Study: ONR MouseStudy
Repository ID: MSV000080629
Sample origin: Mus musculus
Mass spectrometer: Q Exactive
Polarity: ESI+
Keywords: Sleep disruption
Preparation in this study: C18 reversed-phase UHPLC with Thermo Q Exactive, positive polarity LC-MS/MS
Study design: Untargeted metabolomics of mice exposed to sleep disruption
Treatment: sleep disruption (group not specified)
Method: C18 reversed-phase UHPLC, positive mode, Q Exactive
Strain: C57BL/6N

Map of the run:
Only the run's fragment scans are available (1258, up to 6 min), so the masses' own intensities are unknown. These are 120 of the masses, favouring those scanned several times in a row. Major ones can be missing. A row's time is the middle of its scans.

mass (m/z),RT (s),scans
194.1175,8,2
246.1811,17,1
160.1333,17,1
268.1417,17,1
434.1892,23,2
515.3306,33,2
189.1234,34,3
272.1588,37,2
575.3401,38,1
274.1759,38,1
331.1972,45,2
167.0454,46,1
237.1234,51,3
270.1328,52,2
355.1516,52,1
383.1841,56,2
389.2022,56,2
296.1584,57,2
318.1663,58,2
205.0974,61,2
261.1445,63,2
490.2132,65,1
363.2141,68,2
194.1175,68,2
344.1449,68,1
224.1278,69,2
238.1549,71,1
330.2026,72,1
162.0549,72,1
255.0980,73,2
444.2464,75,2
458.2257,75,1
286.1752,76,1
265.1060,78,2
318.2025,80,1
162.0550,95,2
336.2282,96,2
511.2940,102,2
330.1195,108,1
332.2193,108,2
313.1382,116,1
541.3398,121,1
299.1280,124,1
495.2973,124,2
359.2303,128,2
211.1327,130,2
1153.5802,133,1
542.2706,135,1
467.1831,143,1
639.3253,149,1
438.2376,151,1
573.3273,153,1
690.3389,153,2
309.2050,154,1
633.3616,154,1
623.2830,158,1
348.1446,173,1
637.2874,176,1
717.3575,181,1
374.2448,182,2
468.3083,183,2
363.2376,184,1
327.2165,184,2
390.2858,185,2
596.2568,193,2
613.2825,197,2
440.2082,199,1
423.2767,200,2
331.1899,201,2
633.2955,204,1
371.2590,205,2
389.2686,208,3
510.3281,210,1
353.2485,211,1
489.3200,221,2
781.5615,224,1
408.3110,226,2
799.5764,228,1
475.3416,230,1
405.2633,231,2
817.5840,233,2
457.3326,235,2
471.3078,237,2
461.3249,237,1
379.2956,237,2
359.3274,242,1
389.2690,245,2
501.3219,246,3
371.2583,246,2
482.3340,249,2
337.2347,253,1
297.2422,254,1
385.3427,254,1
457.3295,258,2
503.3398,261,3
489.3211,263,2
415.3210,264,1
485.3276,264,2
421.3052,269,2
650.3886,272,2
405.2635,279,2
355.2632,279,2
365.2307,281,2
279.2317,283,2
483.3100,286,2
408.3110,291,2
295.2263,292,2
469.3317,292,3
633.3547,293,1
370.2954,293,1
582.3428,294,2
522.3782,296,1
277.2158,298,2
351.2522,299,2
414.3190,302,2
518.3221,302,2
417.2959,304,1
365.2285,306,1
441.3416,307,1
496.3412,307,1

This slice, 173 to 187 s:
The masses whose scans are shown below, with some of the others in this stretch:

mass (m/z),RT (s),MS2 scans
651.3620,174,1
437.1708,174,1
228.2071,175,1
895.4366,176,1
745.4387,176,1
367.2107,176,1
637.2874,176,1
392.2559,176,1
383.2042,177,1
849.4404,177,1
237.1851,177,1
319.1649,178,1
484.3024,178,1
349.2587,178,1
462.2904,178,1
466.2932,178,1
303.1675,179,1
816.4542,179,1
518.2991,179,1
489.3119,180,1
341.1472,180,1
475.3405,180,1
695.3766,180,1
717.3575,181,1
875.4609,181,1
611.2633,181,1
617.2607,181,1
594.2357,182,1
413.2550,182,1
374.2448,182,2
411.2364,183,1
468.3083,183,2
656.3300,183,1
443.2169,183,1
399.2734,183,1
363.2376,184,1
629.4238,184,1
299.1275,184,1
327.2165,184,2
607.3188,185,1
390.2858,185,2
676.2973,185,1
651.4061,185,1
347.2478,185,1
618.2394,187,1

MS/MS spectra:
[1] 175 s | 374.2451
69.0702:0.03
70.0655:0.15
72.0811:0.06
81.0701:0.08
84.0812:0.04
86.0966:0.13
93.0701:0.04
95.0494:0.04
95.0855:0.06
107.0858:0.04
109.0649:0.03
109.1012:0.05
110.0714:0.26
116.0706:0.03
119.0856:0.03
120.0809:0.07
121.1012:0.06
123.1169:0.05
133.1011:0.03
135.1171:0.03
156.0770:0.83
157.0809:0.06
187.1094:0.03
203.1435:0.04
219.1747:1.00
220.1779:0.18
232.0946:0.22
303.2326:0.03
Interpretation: Ion C21H32N3O3+, likely [M+H]+ of C21H31N3O3; structure open. Confidence 0.93. Class: Carboxylic acids and derivatives.
Peak formulas, by exact mass: m/z 219.1747 C15H23O+ | m/z 156.0770 C6H10N3O2+ | m/z 123.1169 C9H15+ | m/z 121.1012 C9H13+ | m/z 120.0809 C8H10N+ | m/z 110.0714 C5H8N3+ | m/z 109.1012 C8H13+ | m/z 107.0858 C8H11+ | m/z 95.0855 C7H11+ | m/z 95.0494 C6H7O+ | m/z 86.0966 C5H12N+ | m/z 81.0701 C6H9+ | m/z 72.0811 C4H10N+ | m/z 70.0655 C4H8N+
Chance of each structure for C21H31N3O3 [M+H]+: CC(C)(C)c1cc(CNC(Cc2cnc[nH]2)C(=O)O)cc(C(C)(C)C)c1O (in silico), p=0.20 | not listed, p=0.80

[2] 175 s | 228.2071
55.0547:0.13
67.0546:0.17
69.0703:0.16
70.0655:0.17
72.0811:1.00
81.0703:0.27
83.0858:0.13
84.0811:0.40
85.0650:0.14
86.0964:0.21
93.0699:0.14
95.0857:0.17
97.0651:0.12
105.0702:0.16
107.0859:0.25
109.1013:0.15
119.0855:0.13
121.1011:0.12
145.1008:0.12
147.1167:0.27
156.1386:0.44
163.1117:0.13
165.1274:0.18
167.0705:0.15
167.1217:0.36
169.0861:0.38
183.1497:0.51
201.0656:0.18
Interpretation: Ion formula C12H26N3O+; adduct and structure open. A better scan would help confirm this. Confidence 0.93.
Peak formulas, by exact mass: m/z 183.1497 C10H19N2O+ | m/z 156.1386 C9H18NO+ | m/z 121.1011 C9H13+ | m/z 119.0855 C9H11+ | m/z 109.1013 C8H13+ | m/z 107.0859 C8H11+ | m/z 105.0702 C8H9+ | m/z 97.0651 C6H9O+ | m/z 95.0857 C7H11+ | m/z 93.0699 C7H9+ | m/z 86.0964 C5H12N+ | m/z 85.0650 C5H9O+ | m/z 84.0811 C5H10N+ | m/z 83.0858 C6H11+ | m/z 81.0703 C6H9+ | m/z 72.0811 C4H10N+ | m/z 70.0655 C4H8N+ | m/z 69.0703 C5H9+ | m/z 67.0546 C5H7+ | m/z 55.0547 C4H7+

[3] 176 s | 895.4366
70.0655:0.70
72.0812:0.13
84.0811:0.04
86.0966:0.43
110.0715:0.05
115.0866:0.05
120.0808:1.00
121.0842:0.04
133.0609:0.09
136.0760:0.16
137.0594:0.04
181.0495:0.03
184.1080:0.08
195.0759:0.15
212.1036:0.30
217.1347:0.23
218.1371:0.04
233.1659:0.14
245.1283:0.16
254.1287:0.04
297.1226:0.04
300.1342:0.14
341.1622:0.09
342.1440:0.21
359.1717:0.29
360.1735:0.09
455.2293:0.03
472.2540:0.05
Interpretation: Ion C42H59N10O12+, likely [M+H]+ of C42H58N10O12; structure open. Confidence 0.79.
Peak formulas, by exact mass: m/z 300.1342 C16H18N3O3+ | m/z 254.1287 C15H16N3O+ | m/z 245.1283 C14H17N2O2+ | m/z 233.1659 C14H21N2O+ | m/z 217.1347 C13H17N2O+ | m/z 212.1036 C9H14N3O3+ | m/z 195.0759 C9H11N2O3+ | m/z 184.1080 C8H14N3O2+ | m/z 136.0760 C8H10NO+ | m/z 133.0609 C4H9N2O3+ | m/z 120.0808 C8H10N+ | m/z 115.0866 C5H11N2O+ | m/z 110.0715 C5H8N3+ | m/z 86.0966 C5H12N+ | m/z 84.0811 C5H10N+ | m/z 72.0812 C4H10N+ | m/z 70.0655 C4H8N+

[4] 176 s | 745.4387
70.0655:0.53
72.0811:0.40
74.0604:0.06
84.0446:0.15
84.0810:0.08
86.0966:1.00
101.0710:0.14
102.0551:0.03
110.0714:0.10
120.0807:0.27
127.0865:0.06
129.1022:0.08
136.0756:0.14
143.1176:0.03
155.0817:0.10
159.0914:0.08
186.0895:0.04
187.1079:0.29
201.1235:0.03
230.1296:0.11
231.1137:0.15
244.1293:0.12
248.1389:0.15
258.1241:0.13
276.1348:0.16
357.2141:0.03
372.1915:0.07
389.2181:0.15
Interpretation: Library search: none. Formula: undetermined. By mass alone: 159.0914 C10H11N2+, 120.0807 C8H10N+, 101.0710 C4H9N2O+, 86.0966 C5H12N+, 84.0810 C5H10N+, 84.0446 C4H6NO+, 74.0604 C3H8NO+, 72.0811 C4H10N+, 70.0655 C4H8N+. Possible markers: 120.0807 (phenylalanine immonium), 86.0966 (leucine or isoleucine immonium), 84.0446 (glutamate or glutamine fragment).

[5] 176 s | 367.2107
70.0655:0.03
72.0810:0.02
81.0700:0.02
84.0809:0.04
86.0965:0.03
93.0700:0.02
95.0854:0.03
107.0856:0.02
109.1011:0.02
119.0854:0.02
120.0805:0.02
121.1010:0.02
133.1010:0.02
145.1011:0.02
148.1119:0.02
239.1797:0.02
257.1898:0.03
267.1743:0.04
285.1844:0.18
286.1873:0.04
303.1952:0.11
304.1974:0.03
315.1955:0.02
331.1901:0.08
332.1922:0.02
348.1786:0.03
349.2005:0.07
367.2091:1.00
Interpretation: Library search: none. Ranked ion formulas (unconfirmed): C21H27N4O2+, score 0.09. Precursor loses H2O to 349.2005, 2 H2O to 331.1901, CH2O2 + H2O to 303.1952. By mass alone: 148.1119 C10H14N+, 145.1011 C11H13+, 133.1010 C10H13+, 121.1010 C9H13+, 120.0805 C8H10N+, 119.0854 C9H11+, 109.1011 C8H13+, 107.0856 C8H11+, 95.0854 C7H11+, 93.0700 C7H9+, 86.0965 C5H12N+, 84.0809 C5H10N+, 81.0700 C6H9+, 72.0810 C4H10N+, 70.0655 C4H8N+. Possible markers: 86.0965 (leucine or isoleucine immonium), 84.0809 (lysine or pipecolate immonium), 70.0655 (proline immonium).

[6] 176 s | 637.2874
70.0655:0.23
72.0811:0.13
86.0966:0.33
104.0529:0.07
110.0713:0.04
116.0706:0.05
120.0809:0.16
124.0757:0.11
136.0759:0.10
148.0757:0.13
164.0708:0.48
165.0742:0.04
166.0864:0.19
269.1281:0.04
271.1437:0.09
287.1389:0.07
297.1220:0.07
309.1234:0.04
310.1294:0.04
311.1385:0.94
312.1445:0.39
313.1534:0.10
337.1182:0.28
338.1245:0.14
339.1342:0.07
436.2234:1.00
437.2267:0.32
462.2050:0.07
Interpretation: Ion C33H41N4O9+, likely [M+H]+ of C33H40N4O9; structure open. Confidence 0.77.
Peak formulas, by exact mass: m/z 436.2234 C25H30N3O4+ | m/z 339.1342 C19H19N2O4+ | m/z 337.1182 C19H17N2O4+ | m/z 313.1534 C18H21N2O3+ | m/z 311.1385 C18H19N2O3+ | m/z 310.1294 C15H20NO6+ | m/z 309.1234 C18H17N2O3+ | m/z 297.1220 C17H17N2O3+ | m/z 287.1389 C16H19N2O3+ | m/z 271.1437 C16H19N2O2+ | m/z 269.1281 C16H17N2O2+ | m/z 166.0864 C9H12NO2+ | m/z 164.0708 C9H10NO2+ | m/z 148.0757 C9H10NO+ | m/z 136.0759 C8H10NO+ | m/z 124.0757 C7H10NO+ | m/z 120.0809 C8H10N+ | m/z 116.0706 C5H10NO2+ | m/z 110.0713 C5H8N3+ | m/z 86.0966 C5H12N+ | m/z 72.0811 C4H10N+ | m/z 70.0655 C4H8N+

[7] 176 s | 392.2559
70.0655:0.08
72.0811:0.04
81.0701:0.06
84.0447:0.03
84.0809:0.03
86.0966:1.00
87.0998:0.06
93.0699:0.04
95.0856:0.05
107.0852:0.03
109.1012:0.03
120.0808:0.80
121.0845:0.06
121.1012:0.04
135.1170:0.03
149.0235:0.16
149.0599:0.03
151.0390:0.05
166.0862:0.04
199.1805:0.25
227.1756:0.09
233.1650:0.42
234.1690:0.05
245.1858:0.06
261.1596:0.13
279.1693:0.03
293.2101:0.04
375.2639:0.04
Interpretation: Ion C21H34N3O4+, likely [M+H]+ of C21H33N3O4; structure open. Confidence 0.97.
Peak formulas, by exact mass: m/z 261.1596 C15H21N2O2+ | m/z 245.1858 C12H25N2O3+ | m/z 233.1650 C14H21N2O+ | m/z 227.1756 C12H23N2O2+ | m/z 199.1805 C11H23N2O+ | m/z 166.0862 C9H12NO2+ | m/z 151.0390 C8H7O3+ | m/z 149.0235 C8H5O3+ | m/z 121.1012 C9H13+ | m/z 120.0808 C8H10N+ | m/z 95.0856 C7H11+ | m/z 86.0966 C5H12N+ | m/z 81.0701 C6H9+ | m/z 72.0811 C4H10N+ | m/z 70.0655 C4H8N+
Chance of each structure for C21H33N3O4 [M+H]+: Ile-Phe-Ile, CCC(C)C(N)C(=O)NC(Cc1ccccc1)C(=O)NC(C(=O)O)C(C)CC, p=0.09 | Leu-Phe-Ile, CCC(C)C(NC(=O)C(Cc1ccccc1)NC(=O)C(N)CC(C)C)C(=O)O, p=0.07 | Leu-Phe-Leu, CC(C)CC(N)C(=O)NC(Cc1ccccc1)C(=O)NC(CC(C)C)C(=O)O, p=0.05 | Ile-Phe-Leu, CCC(C)C(N)C(=O)NC(Cc1ccccc1)C(=O)NC(CC(C)C)C(=O)O, p=0.03 | not listed, p=0.76

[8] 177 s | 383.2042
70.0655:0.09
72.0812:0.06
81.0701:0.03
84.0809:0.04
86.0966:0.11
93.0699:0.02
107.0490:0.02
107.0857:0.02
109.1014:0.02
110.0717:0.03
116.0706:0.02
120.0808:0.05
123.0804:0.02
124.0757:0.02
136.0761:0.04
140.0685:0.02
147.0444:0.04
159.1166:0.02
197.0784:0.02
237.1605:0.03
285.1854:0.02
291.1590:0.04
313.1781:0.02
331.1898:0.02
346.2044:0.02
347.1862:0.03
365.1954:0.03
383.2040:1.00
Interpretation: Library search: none. Formula: undetermined. Precursor loses H2O to 365.1954. By mass alone: 159.1166 C12H15+, 136.0761 C8H10NO+, 120.0808 C8H10N+, 116.0706 C5H10NO2+, 109.1014 C8H13+, 107.0857 C8H11+, 93.0699 C7H9+, 86.0966 C5H12N+, 84.0809 C5H10N+, 81.0701 C6H9+, 72.0812 C4H10N+, 70.0655 C4H8N+. Possible markers: 136.0761 (tyrosine immonium), 120.0808 (phenylalanine immonium), 86.0966 (leucine or isoleucine immonium).

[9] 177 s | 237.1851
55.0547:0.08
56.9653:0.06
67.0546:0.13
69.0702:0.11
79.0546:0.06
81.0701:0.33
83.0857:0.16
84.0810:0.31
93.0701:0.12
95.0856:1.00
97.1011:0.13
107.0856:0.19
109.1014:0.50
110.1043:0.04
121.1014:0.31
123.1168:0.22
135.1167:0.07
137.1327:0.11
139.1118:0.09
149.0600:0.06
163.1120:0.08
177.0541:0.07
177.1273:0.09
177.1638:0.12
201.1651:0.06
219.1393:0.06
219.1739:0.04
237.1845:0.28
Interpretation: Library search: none. Formula: undetermined. Precursor loses C2H4O2 to 177.1638. By mass alone: 137.1327 C10H17+, 135.1167 C10H15+, 123.1168 C9H15+, 121.1014 C9H13+, 109.1014 C8H13+, 107.0856 C8H11+, 97.1011 C7H13+, 95.0856 C7H11+, 93.0701 C7H9+, 83.0857 C6H11+, 81.0701 C6H9+, 79.0546 C6H7+, 69.0702 C5H9+, 67.0546 C5H7+, 55.0547 C4H7+.

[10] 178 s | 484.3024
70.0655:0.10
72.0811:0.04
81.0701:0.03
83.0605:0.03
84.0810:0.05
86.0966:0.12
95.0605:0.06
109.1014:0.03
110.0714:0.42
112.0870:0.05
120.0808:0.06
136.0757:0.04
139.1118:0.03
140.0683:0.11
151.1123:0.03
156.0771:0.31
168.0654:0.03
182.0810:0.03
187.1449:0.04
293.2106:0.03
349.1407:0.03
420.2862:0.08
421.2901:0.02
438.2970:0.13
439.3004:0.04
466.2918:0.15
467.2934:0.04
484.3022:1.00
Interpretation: Ion C24H42N3O7+, likely [M+H]+ of C24H41N3O7; structure open. Confidence 0.77. Class: Carboxylic acids and derivatives. A better scan would help confirm this.
Peak formulas, by exact mass: m/z 484.3022 C24H42N3O7+ (precursor) | m/z 466.2918 C24H40N3O6+ | m/z 438.2970 C23H40N3O5+ | m/z 420.2862 C23H38N3O4+ | m/z 293.2106 C18H29O3+ | m/z 187.1449 C9H19N2O2+ | m/z 182.0810 C9H12NO3+ | m/z 168.0654 C8H10NO3+ | m/z 156.0771 C6H10N3O2+ | m/z 151.1123 C10H15O+ | m/z 139.1118 C9H15O+ | m/z 136.0757 C8H10NO+ | m/z 120.0808 C8H10N+ | m/z 112.0870 C5H10N3+ | m/z 110.0714 C5H8N3+ | m/z 109.1014 C8H13+ | m/z 95.0605 C5H7N2+ | m/z 86.0966 C5H12N+ | m/z 84.0810 C5H10N+ | m/z 83.0605 C4H7N2+ | m/z 81.0701 C6H9+ | m/z 72.0811 C4H10N+ | m/z 70.0655 C4H8N+

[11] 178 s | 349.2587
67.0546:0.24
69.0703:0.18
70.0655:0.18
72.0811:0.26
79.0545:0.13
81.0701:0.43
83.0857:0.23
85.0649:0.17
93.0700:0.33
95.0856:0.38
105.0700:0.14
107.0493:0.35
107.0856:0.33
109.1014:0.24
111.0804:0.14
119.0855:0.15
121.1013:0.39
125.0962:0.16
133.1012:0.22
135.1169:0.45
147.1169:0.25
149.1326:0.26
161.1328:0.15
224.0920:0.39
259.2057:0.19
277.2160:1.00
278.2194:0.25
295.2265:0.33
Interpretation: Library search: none. Formula: undetermined. Precursor loses 3 H2O to 295.2265. By mass alone: 149.1326 C11H17+, 147.1169 C11H15+, 135.1169 C10H15+, 133.1012 C10H13+, 121.1013 C9H13+, 119.0855 C9H11+, 109.1014 C8H13+, 107.0856 C8H11+, 105.0700 C8H9+, 95.0856 C7H11+, 93.0700 C7H9+, 83.0857 C6H11+, 81.0701 C6H9+, 79.0545 C6H7+, 72.0811 C4H10N+, 70.0655 C4H8N+, 69.0703 C5H9+, 67.0546 C5H7+. Possible markers: 70.0655 (proline immonium).

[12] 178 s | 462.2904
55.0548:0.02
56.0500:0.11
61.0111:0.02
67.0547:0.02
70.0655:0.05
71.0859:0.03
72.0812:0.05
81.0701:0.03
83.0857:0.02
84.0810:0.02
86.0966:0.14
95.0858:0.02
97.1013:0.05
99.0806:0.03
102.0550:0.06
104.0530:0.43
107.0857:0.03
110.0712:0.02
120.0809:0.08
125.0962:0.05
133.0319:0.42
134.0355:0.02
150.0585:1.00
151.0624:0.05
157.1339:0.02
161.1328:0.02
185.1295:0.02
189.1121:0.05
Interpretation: Best ion formula, uncertain: C23H44NO6S+. Confidence 0.72.
Peak formulas, by exact mass: m/z 189.1121 C9H17O4+ | m/z 150.0585 C5H12NO2S+ | m/z 133.0319 C5H9O2S+ | m/z 125.0962 C8H13O+ | m/z 120.0809 C8H10N+ | m/z 104.0530 C4H10NS+ | m/z 102.0550 C4H8NO2+ | m/z 97.1013 C7H13+ | m/z 86.0966 C5H12N+ | m/z 72.0812 C4H10N+ | m/z 70.0655 C4H8N+ | m/z 56.0500 C3H6N+

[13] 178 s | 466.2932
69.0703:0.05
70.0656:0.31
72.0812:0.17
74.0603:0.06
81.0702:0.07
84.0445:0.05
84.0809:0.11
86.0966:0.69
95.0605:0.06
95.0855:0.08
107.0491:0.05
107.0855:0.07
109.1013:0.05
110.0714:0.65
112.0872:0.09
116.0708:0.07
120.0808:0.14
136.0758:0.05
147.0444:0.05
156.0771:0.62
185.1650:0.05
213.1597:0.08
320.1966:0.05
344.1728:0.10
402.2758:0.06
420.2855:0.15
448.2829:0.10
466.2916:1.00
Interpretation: Elutes with scan 10, and the two masses fit one molecule, C24H41N3O7, as [M+H]+ there and [M+H-H2O]+ here. The ion is then C24H40N3O6+.
Peak formulas, by exact mass: m/z 466.2916 C24H40N3O6+ (precursor) | m/z 448.2829 C24H38N3O5+ | m/z 420.2855 C23H38N3O4+ | m/z 402.2758 C23H36N3O3+ | m/z 320.1966 C17H26N3O3+ | m/z 213.1597 C11H21N2O2+ | m/z 185.1650 C10H21N2O+ | m/z 156.0771 C6H10N3O2+ | m/z 147.0444 C9H7O2+ | m/z 136.0758 C8H10NO+ | m/z 120.0808 C8H10N+ | m/z 116.0708 C5H10NO2+ | m/z 112.0872 C5H10N3+ | m/z 110.0714 C5H8N3+ | m/z 109.1013 C8H13+ | m/z 107.0855 C8H11+ | m/z 107.0491 C7H7O+ | m/z 95.0855 C7H11+ | m/z 95.0605 C5H7N2+ | m/z 86.0966 C5H12N+ | m/z 84.0809 C5H10N+ | m/z 84.0445 C4H6NO+ | m/z 81.0702 C6H9+ | m/z 74.0603 C3H8NO+ | m/z 72.0812 C4H10N+ | m/z 70.0656 C4H8N+ | m/z 69.0703 C5H9+

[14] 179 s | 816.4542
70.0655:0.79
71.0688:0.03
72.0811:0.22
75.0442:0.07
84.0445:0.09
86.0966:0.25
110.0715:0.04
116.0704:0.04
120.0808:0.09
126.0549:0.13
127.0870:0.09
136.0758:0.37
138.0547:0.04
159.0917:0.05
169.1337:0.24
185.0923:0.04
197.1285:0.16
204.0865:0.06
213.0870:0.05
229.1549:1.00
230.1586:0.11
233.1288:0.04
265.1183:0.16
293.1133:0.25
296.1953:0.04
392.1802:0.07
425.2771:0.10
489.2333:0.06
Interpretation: Ion C40H62N7O11+, likely [M+H]+ of C40H61N7O11; structure open. A better scan would help confirm this. Confidence 0.70.
Peak formulas, by exact mass: m/z 233.1288 C13H17N2O2+ | m/z 229.1549 C11H21N2O3+ | m/z 213.0870 C9H13N2O4+ | m/z 204.0865 C8H14NO5+ | m/z 197.1285 C10H17N2O2+ | m/z 185.0923 C8H13N2O3+ | m/z 169.1337 C9H17N2O+ | m/z 159.0917 C10H11N2+ | m/z 136.0758 C8H10NO+ | m/z 127.0870 C6H11N2O+ | m/z 126.0549 C6H8NO2+ | m/z 120.0808 C8H10N+ | m/z 86.0966 C5H12N+ | m/z 84.0445 C4H6NO+ | m/z 75.0442 C3H7O2+ | m/z 72.0811 C4H10N+ | m/z 70.0655 C4H8N+

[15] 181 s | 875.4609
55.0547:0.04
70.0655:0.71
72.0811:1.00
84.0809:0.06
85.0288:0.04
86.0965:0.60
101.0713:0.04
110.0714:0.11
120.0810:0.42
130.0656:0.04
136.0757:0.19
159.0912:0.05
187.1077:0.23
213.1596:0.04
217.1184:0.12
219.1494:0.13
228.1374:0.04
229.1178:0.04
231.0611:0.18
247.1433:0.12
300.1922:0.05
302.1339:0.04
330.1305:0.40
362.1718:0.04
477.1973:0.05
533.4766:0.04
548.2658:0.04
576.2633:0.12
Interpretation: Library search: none. Formula: undetermined. By mass alone: 120.0810 C8H10N+, 86.0965 C5H12N+, 84.0809 C5H10N+, 72.0811 C4H10N+, 70.0655 C4H8N+. Possible markers: 120.0810 (phenylalanine immonium), 86.0965 (leucine or isoleucine immonium), 70.0655 (proline immonium).

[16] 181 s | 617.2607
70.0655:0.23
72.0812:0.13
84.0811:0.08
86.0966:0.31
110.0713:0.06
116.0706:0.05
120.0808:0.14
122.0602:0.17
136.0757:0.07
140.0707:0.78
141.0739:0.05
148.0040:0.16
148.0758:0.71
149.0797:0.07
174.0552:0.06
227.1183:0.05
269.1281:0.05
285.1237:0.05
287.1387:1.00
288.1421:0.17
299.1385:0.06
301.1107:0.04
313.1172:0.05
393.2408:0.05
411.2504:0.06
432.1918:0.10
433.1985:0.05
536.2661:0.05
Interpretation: Ion C33H37N4O8+, likely [M+H]+ of C33H36N4O8; structure open. Confidence 0.76.
Peak formulas, by exact mass: m/z 432.1918 C25H26N3O4+ | m/z 313.1172 C17H17N2O4+ | m/z 299.1385 C17H19N2O3+ | m/z 287.1387 C16H19N2O3+ | m/z 285.1237 C16H17N2O3+ | m/z 269.1281 C16H17N2O2+ | m/z 227.1183 C14H15N2O+ | m/z 174.0552 C10H8NO2+ | m/z 148.0758 C9H10NO+ | m/z 140.0707 C7H10NO2+ | m/z 136.0757 C8H10NO+ | m/z 122.0602 C7H8NO+ | m/z 120.0808 C8H10N+ | m/z 116.0706 C5H10NO2+ | m/z 110.0713 C5H8N3+ | m/z 86.0966 C5H12N+ | m/z 84.0811 C5H10N+ | m/z 72.0812 C4H10N+ | m/z 70.0655 C4H8N+

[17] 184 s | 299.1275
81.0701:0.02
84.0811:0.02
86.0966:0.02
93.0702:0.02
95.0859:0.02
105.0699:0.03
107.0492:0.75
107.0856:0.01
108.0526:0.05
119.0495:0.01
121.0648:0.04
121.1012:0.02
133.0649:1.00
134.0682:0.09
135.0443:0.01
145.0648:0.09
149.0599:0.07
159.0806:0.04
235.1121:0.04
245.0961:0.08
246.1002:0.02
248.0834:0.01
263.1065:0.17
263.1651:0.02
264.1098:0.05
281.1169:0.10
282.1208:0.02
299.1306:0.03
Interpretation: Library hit: Enterolactone; C18H18O4; [M+H]+; C1(=O)OCC(Cc2cccc(O)c2)C1Cc1cccc(O)c1.
Peak formulas, by exact mass: m/z 299.1306 C18H19O4+ (precursor) | m/z 281.1169 C18H17O3+ | m/z 263.1065 C18H15O2+ | m/z 245.0961 C18H13O+ | m/z 235.1121 C17H15O+ | m/z 159.0806 C11H11O+ | m/z 149.0599 C9H9O2+ | m/z 145.0648 C10H9O+ | m/z 135.0443 C8H7O2+ | m/z 133.0649 C9H9O+ | m/z 121.0648 C8H9O+ | m/z 119.0495 C8H7O+ | m/z 107.0492 C7H7O+ (piece *Cc1cccc(O)c1) | m/z 105.0699 C8H9+

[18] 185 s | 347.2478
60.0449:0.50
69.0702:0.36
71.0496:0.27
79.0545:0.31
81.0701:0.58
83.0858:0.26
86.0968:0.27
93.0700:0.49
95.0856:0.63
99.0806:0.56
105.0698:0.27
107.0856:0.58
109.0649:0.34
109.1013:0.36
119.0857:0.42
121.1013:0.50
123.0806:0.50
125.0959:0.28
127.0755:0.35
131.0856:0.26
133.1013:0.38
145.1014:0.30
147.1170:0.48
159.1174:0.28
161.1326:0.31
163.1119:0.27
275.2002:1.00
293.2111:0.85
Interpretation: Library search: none. Formula: undetermined. By mass alone: 161.1326 C12H17+, 159.1174 C12H15+, 147.1170 C11H15+, 145.1014 C11H13+, 133.1013 C10H13+, 131.0856 C10H11+, 121.1013 C9H13+, 119.0857 C9H11+, 109.1013 C8H13+, 107.0856 C8H11+, 105.0698 C8H9+, 95.0856 C7H11+, 93.0700 C7H9+, 86.0968 C5H12N+, 83.0858 C6H11+, 81.0701 C6H9+, 79.0545 C6H7+, 71.0496 C4H7O+, 69.0702 C5H9+, 60.0449 C2H6NO+. Possible markers: 86.0968 (leucine or isoleucine immonium).

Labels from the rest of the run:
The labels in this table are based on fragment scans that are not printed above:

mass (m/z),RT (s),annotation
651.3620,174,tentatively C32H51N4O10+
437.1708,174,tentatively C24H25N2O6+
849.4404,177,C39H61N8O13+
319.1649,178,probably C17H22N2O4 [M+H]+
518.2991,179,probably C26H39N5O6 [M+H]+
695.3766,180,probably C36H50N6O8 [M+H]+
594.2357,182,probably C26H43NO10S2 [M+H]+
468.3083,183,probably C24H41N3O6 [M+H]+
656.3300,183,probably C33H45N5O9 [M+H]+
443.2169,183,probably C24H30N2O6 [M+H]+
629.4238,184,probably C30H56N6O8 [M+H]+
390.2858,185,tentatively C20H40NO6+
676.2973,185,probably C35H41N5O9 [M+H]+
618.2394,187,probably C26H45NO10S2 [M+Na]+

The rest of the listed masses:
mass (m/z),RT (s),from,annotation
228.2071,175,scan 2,probably C12H26N3O+
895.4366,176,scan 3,probably C42H58N10O12 [M+H]+
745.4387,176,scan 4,unassigned
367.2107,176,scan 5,unassigned
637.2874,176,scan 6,probably C33H40N4O9 [M+H]+
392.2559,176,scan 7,probably C21H33N3O4 [M+H]+
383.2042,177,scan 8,unassigned
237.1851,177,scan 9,unassigned
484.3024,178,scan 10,probably C24H41N3O7 [M+H]+
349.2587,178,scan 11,unassigned
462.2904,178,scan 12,tentatively C23H44NO6S+
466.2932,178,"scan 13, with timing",probably [M+H-H2O]+ of the molecule that gives 484.3024 (C24H41N3O7)
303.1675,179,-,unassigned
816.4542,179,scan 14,probably C40H61N7O11 [M+H]+
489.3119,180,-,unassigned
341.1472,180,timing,probably [M+Na]+ of the molecule that gives 319.1649 (C17H22N2O4)
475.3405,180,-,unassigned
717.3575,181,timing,probably [M+Na]+ of the molecule that gives 695.3766 (C36H50N6O8)
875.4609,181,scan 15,unassigned
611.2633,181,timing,probably [M+NH4]+ of the molecule that gives 594.2357 (C26H43NO10S2)
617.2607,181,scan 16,probably C33H36N4O8 [M+H]+
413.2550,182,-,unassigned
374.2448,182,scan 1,probably C21H31N3O3 [M+H]+
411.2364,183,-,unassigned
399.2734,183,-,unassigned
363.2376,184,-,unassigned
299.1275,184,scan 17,"putatively Enterolactone, C18H18O4 [M+H]+"
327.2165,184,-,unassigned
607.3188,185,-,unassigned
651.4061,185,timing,probably [M+Na]+ of the molecule that gives 629.4238 (C30H56N6O8)
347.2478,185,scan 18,unassigned

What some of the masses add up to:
- At 178 s, 2 masses probably come from one molecule, C17H22N2O4: 319.1649 [M+H]+ and 341.1472 [M+Na]+.
- At 178 s, 2 masses probably come from one molecule, C24H41N3O7: 484.3024 [M+H]+ and 466.2932 [M+H-H2O]+.
- At 180 s, 2 masses probably come from one molecule, C36H50N6O8: 695.3766 [M+H]+ and 717.3575 [M+Na]+.
- At 182 s, 2 masses probably come from one molecule, C26H43NO10S2: 594.2357 [M+H]+ and 611.2633 [M+NH4]+.
- At 184 s, 2 masses probably come from one molecule, C30H56N6O8: 629.4238 [M+H]+ and 651.4061 [M+Na]+.